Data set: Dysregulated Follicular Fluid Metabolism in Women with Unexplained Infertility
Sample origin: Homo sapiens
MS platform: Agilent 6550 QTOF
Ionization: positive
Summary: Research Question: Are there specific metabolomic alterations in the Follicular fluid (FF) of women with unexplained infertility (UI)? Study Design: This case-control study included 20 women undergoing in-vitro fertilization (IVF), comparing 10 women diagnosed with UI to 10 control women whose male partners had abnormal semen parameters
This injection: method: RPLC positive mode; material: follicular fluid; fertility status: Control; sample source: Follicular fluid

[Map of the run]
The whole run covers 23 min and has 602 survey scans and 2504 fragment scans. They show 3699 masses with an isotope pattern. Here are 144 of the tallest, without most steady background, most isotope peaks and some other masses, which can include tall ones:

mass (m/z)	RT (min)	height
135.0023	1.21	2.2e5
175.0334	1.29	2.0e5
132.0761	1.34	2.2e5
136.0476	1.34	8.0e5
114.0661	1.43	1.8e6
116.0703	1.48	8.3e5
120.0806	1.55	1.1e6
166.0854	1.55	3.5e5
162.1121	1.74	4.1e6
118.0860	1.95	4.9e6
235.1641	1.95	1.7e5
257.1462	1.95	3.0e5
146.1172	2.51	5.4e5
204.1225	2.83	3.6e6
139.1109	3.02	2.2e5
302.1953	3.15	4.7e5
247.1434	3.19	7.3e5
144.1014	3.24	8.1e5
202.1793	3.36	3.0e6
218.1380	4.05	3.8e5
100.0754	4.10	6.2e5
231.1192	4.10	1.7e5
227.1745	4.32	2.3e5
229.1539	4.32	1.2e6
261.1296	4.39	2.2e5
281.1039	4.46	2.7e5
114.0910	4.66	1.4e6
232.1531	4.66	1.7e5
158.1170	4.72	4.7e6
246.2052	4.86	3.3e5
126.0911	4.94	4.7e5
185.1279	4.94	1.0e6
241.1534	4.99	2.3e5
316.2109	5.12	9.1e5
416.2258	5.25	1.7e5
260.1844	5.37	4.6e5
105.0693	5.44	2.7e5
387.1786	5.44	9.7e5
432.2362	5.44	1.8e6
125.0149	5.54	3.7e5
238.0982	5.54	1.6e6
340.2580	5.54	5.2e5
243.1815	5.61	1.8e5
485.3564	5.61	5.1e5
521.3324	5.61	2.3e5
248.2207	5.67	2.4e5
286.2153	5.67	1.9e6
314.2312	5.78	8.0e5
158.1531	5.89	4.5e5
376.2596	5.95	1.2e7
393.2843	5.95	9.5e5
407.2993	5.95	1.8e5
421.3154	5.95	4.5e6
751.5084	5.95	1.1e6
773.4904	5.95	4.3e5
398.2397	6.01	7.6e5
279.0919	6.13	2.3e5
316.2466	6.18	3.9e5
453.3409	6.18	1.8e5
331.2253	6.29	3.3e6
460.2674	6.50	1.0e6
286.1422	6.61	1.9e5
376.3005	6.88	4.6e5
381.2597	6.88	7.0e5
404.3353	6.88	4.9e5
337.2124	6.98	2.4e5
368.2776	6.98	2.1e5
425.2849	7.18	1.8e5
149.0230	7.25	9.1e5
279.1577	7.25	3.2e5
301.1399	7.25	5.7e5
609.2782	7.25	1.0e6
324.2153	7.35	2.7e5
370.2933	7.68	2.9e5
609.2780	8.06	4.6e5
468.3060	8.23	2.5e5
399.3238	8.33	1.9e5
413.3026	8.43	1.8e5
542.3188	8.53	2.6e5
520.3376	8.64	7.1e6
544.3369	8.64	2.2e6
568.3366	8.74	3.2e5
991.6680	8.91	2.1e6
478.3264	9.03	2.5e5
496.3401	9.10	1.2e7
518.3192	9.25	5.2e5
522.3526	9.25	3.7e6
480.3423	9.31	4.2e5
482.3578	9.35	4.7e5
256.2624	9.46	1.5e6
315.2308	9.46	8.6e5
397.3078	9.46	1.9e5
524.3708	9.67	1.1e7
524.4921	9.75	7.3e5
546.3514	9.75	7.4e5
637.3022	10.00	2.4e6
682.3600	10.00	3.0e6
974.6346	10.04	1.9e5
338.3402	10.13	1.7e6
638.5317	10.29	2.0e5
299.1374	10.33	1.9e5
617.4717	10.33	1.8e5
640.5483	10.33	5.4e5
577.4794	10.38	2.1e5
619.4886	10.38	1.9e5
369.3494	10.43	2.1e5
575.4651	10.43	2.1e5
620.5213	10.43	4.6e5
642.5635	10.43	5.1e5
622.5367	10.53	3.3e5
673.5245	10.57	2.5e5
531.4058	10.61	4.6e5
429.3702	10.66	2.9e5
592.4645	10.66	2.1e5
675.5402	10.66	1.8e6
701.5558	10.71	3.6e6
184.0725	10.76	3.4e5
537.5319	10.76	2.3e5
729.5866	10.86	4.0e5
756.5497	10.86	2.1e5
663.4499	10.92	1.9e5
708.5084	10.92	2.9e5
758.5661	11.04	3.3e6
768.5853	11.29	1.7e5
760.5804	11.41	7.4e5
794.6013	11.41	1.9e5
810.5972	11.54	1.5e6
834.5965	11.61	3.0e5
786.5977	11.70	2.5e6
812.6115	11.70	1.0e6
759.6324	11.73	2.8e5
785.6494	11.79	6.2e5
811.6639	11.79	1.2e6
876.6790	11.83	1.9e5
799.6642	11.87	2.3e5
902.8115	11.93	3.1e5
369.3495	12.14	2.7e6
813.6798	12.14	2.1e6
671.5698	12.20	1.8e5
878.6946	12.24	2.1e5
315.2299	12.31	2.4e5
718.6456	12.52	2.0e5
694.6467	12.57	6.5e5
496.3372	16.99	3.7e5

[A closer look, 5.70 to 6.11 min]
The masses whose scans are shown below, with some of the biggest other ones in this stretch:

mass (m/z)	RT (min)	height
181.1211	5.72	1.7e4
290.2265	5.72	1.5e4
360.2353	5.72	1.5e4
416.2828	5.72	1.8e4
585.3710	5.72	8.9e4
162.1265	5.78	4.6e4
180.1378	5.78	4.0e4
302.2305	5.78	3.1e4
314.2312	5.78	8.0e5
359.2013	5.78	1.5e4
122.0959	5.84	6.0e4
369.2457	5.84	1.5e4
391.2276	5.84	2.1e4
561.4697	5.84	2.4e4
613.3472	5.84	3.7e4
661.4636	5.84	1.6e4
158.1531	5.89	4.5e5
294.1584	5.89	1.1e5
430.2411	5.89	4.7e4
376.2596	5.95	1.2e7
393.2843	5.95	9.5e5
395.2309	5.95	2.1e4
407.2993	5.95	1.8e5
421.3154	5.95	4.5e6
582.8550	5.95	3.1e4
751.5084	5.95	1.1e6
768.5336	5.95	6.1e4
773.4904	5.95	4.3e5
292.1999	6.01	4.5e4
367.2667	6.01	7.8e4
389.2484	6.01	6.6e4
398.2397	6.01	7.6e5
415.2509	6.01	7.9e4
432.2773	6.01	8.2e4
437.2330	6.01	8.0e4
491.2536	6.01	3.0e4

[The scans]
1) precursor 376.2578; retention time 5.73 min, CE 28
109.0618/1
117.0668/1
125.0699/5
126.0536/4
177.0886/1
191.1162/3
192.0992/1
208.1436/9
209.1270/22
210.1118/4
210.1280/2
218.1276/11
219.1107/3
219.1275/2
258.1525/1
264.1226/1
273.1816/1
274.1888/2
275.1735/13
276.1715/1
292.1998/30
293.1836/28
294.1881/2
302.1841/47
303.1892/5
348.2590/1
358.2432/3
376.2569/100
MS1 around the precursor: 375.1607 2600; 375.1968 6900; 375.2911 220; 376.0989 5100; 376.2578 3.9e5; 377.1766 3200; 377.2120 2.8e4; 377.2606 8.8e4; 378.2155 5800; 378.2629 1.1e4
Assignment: Composition C21H34N3O3+; not identified further. (p = 0.94) Likely class: Benzene and substituted derivatives.

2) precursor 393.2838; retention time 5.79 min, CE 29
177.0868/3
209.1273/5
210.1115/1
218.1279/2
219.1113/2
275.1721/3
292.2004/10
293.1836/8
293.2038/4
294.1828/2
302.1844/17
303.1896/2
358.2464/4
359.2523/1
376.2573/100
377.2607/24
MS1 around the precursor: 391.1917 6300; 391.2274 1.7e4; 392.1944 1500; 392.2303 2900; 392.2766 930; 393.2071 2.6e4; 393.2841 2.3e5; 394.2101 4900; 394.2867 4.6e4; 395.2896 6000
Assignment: C21H37N4O3+; most likely C21H33N3O3 as [M+NH4]+. No structure assigned. (p = 0.90). Likely class: Benzene and substituted derivatives.
Structure candidates for C21H33N3O3 [M+NH4]+, most likely first: CC(C)(C)C(=O)Nc1cc(NC(=O)C(C)(C)C)cc(NC(=O)C(C)(C)C)c1, p=55%; N-[3,5-bis(2-methylbutanoylamino)phenyl]-2-methylbutanamide, CCC(C)C(=O)Nc1cc(NC(=O)C(C)CC)cc(NC(=O)C(C)CC)c1, p=5%; none of these, p=40%

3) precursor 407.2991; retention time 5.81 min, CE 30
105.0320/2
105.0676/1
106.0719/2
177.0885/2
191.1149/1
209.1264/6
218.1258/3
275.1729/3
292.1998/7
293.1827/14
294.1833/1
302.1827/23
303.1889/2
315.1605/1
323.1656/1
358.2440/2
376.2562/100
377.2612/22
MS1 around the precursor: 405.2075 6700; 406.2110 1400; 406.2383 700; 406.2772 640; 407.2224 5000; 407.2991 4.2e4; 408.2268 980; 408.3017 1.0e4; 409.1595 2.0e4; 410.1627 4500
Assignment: Precursor loses CH5N to 376.2562. Formula candidates: C22H39N4O3+ 0.54. Top candidate: [M+H]+ of C22H38N4O3. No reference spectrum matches.

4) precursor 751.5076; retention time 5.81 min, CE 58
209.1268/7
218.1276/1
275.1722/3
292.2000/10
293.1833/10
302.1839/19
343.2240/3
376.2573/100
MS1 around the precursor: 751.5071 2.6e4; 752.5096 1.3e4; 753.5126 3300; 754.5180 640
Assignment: Appears at about the same time as scan 2, and together they fit one molecule, C21H33N3O3, as [M+NH4]+ there and [2M+H]+ here. That would make the ion C42H67N6O6+.

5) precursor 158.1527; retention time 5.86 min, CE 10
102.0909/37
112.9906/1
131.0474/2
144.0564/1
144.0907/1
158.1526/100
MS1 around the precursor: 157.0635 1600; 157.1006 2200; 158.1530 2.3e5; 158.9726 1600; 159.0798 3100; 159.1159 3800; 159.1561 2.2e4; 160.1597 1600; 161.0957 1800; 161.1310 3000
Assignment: Precursor loses C4H8 to 102.0909. C9H20NO+; most likely C9H19NO as [M+H]+. No structure assigned. (p = 0.88)

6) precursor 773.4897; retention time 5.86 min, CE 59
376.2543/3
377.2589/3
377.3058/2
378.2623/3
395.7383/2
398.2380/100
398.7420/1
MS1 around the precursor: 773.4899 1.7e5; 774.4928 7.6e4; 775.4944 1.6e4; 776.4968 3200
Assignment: Elutes with scan 2, and together they fit one molecule, C21H33N3O3, as [M+NH4]+ there and [2M+Na]+ here. Tentatively CC(C)(C)C(=O)Nc1cc(NC(=O)C(C)(C)C)cc(NC(=O)C(C)(C)C)c1 (C21H33N3O3, [2M+Na]+). (p = 0.65) Likely class: Benzene and substituted derivatives. Another ion of the same compound would help confirm this.

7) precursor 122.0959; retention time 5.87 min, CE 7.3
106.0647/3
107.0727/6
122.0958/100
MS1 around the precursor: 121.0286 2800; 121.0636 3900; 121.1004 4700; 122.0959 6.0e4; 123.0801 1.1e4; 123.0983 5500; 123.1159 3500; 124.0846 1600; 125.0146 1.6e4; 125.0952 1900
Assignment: C8H12N+; most likely C8H11N as [M+H]+. No structure assigned. (p = 0.77).
Structure candidates for C8H11N [M+H]+, most likely first: N,N-Dimethylaniline, CN(C)c1ccccc1, p=15%; 3,5-Xylidine, Cc1cc(C)cc(N)c1, p=6%; 2,4,6-Trimethylpyridine, Cc1cc(C)nc(C)c1, p=6%; 2,4-Dimethylaniline, Cc1ccc(N)c(C)c1, p=6%; none of these, p=67%

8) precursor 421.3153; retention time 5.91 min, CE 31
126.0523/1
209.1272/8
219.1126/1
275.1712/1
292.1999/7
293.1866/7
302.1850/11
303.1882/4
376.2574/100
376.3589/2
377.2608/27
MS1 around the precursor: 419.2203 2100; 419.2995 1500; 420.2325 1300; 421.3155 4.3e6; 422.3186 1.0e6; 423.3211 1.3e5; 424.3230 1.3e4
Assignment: Precursor loses C2H7N to 376.2574. Formula candidates: C23H41N4O3+ 0.52. Top candidate: [M+H]+ of C23H40N4O3. If C23H41N4O3+: fragments: 376.2574 C21H34N3O3+, 292.1999 C16H26N3O2+, 209.1272 C11H17N2O2+. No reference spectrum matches.

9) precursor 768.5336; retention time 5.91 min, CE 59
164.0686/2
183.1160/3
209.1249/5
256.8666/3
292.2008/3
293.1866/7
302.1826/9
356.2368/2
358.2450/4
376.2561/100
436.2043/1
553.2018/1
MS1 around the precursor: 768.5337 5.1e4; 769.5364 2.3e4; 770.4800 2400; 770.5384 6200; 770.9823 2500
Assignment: Elutes with scan 6, and the two masses fit one molecule, C21H33N3O3, as [2M+Na]+ there and [2M+NH4]+ here. Tentatively CC(C)(C)C(=O)Nc1cc(NC(=O)C(C)(C)C)cc(NC(=O)C(C)(C)C)c1 (C21H33N3O3, [2M+NH4]+). (p = 0.65) Likely class: Benzene and substituted derivatives. Another ion of the same compound would help confirm this.

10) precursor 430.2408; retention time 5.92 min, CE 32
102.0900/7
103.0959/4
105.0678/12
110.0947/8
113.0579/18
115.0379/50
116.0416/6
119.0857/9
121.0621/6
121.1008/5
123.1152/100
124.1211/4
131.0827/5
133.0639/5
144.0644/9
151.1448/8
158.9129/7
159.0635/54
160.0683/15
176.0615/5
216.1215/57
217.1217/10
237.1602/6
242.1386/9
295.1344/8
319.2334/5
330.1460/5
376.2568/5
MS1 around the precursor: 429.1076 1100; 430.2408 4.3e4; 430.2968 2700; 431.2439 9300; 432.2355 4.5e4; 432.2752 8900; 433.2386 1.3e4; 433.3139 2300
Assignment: Fragment formulas: 216.1215 C10H18NO4+, 123.1152 C9H15+. Tentative composition C21H36NO8+. (p = 0.82)

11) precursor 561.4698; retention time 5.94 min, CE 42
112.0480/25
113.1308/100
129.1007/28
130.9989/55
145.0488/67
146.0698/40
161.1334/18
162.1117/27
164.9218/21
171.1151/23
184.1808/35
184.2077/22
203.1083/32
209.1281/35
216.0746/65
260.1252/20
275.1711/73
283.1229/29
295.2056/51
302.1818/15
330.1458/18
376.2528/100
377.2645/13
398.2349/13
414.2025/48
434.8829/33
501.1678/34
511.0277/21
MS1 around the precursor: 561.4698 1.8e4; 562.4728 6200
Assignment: Fragments with one fitting formula: 171.1151 C13H15+, 162.1117 C7H16NO3+, 146.0698 C8H8N3+. No formula scored well. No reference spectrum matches.

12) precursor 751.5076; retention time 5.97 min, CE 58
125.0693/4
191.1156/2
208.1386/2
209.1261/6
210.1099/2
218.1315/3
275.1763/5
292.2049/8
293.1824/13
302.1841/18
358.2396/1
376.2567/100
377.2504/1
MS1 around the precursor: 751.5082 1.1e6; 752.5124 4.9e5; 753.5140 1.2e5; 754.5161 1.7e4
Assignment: Elutes with scan 6, and the two masses fit one molecule, C21H33N3O3, as [2M+Na]+ there and [2M+H]+ here. That would make the ion C42H67N6O6+.

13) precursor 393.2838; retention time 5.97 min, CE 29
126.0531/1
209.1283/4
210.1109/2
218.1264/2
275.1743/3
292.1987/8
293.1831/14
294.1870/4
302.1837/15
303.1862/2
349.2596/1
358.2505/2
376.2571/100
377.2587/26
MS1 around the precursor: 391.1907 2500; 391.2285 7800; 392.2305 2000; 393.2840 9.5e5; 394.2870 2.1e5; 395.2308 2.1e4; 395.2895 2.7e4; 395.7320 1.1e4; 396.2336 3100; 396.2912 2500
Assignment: Comes out with scan 6, and the two masses fit one molecule, C21H33N3O3, as [2M+Na]+ there and [M+NH4]+ here. That would make the ion C21H37N4O3+.
Structure candidates for C21H33N3O3 [M+NH4]+, most likely first: CC(C)(C)C(=O)Nc1cc(NC(=O)C(C)(C)C)cc(NC(=O)C(C)(C)C)c1, p=55%; N-[3,5-bis(2-methylbutanoylamino)phenyl]-2-methylbutanamide, CCC(C)C(=O)Nc1cc(NC(=O)C(C)CC)cc(NC(=O)C(C)CC)c1, p=5%; none of these, p=40%

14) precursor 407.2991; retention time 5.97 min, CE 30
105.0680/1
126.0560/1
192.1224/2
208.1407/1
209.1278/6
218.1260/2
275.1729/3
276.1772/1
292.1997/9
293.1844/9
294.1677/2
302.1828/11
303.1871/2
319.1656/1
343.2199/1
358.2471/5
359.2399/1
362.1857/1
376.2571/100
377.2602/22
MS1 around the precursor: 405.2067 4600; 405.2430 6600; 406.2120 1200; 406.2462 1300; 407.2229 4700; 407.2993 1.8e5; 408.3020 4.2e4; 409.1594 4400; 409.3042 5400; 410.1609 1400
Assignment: Precursor loses CH5N to 376.2571. Formula candidates: C22H39N4O3+ 0.56. Top candidate: [M+H]+ of C22H38N4O3. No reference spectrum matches.

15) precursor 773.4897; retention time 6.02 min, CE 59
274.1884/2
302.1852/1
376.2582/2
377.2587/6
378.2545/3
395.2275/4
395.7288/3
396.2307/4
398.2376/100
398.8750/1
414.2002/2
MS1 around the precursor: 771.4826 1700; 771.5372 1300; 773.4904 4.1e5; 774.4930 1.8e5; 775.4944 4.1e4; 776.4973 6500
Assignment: This mass peaks at the same time as that of scan 2, and the two masses fit one molecule, C21H33N3O3, as [M+NH4]+ there and [2M+Na]+ here. Tentatively CC(C)(C)C(=O)Nc1cc(NC(=O)C(C)(C)C)cc(NC(=O)C(C)(C)C)c1 (C21H33N3O3, [2M+Na]+). (p = 0.65) Likely class: Benzene and substituted derivatives. Another ion of the same compound would help confirm this.

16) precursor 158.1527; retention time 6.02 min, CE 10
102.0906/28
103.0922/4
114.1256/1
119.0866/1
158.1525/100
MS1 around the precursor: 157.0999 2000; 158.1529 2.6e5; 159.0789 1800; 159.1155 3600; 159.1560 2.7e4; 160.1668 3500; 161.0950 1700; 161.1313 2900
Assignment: Precursor loses C4H8 to 102.0906. C9H20NO+; most likely C9H19NO as [M+H]+. No structure assigned. (p = 0.88)

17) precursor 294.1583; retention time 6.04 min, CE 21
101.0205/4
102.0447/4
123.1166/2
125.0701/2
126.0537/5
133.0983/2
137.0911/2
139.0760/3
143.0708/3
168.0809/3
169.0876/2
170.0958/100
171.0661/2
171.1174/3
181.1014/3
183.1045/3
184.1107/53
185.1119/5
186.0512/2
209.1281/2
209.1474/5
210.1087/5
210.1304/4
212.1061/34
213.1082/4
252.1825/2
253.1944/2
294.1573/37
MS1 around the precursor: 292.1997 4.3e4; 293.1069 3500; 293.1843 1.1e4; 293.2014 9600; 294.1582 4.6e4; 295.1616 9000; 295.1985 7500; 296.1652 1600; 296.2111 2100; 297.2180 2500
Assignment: Tentatively ondansetron, Cc1nccn1CC1CCc2c(c3ccccc3n2C)C1=O (C18H19N3O, [M+H]+). (p = 0.70). Likely class: Indoles and derivatives. This scan alone may not settle the call.
Structure candidates, most likely first: ondansetron, Cc1nccn1CC1CCc2c(c3ccccc3n2C)C1=O as [M+H]+, p=70%; Cn1c2c(c3ccccc31)C(=O)C(Cn1cc[n+](C)c1)CC2 as [M]+, p=3%; Cc1nccn1CC1(C)CCC(=O)c2c1[nH]c1ccccc21 as [M+H]+, p=3%; none of these, p=24%

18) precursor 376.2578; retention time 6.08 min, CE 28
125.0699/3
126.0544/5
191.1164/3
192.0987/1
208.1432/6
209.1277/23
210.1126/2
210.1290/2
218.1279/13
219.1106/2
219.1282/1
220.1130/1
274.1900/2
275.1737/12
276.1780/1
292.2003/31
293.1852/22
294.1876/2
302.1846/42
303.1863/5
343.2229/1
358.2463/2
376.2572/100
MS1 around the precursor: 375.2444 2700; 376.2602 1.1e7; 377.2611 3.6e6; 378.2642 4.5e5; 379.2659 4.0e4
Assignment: Assigned product ions: 302.1846 C17H24N3O2+, 292.2003 C16H26N3O2+. Composition C21H34N3O3+; not identified further. (p = 0.94) Likely class: Benzene and substituted derivatives.

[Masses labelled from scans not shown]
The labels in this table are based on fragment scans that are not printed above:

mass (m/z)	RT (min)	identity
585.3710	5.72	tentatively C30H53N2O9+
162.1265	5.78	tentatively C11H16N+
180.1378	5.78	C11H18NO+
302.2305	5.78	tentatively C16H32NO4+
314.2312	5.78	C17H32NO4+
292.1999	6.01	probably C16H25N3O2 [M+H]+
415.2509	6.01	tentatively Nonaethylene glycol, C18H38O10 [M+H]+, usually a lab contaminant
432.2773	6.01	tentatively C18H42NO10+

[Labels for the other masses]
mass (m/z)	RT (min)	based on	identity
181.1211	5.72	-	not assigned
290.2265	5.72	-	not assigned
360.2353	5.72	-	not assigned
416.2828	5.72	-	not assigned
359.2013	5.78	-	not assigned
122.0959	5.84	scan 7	probably C8H11N [M+H]+
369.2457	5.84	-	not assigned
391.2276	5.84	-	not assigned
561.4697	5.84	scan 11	not assigned
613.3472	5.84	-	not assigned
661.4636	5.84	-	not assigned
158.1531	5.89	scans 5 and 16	probably C9H19NO [M+H]+
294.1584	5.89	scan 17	tentatively ondansetron, C18H19N3O [M+H]+
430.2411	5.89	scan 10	tentatively C21H36NO8+
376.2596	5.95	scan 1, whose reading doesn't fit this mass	not assigned
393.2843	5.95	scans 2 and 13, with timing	probably [M+NH4]+ of the molecule that gives 773.4904 (C21H33N3O3), usually a lab contaminant
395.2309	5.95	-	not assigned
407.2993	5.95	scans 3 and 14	not assigned
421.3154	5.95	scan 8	not assigned
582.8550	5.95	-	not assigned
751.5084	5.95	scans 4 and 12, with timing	probably [2M+H]+ of the molecule that gives 773.4904 (C21H33N3O3), usually a lab contaminant
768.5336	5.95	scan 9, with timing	probably [2M+NH4]+ of the molecule that gives 773.4904 (C21H33N3O3), usually a lab contaminant
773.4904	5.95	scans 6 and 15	tentatively CC(C)(C)C(=O)Nc1cc(NC(=O)C(C)(C)C)cc(NC(=O)C(C)(C)C)c1, C21H33N3O3 [2M+Na]+, usually a lab contaminant
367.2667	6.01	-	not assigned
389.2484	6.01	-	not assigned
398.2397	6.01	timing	probably [M+Na]+ of the molecule that gives 773.4904 (C21H33N3O3), usually a lab contaminant
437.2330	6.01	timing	probably [M+Na]+ of the molecule that gives 415.2509 (tentatively Nonaethylene glycol), usually a lab contaminant
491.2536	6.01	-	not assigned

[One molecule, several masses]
- At 5.95 min, 5 masses probably come from one molecule, tentatively CC(C)(C)C(=O)Nc1cc(NC(=O)C(C)(C)C)cc(NC(=O)C(C)(C)C)c1 (C21H33N3O3), usually a lab contaminant: 773.4904 [2M+Na]+, 398.2397 [M+Na]+, 393.2843 [M+NH4]+, 751.5084 [2M+H]+ and 768.5336 [2M+NH4]+.
- At 6.01 min, 2 masses probably come from one molecule, tentatively Nonaethylene glycol (C18H38O10), usually a lab contaminant: 415.2509 [M+H]+ and 437.2330 [M+Na]+.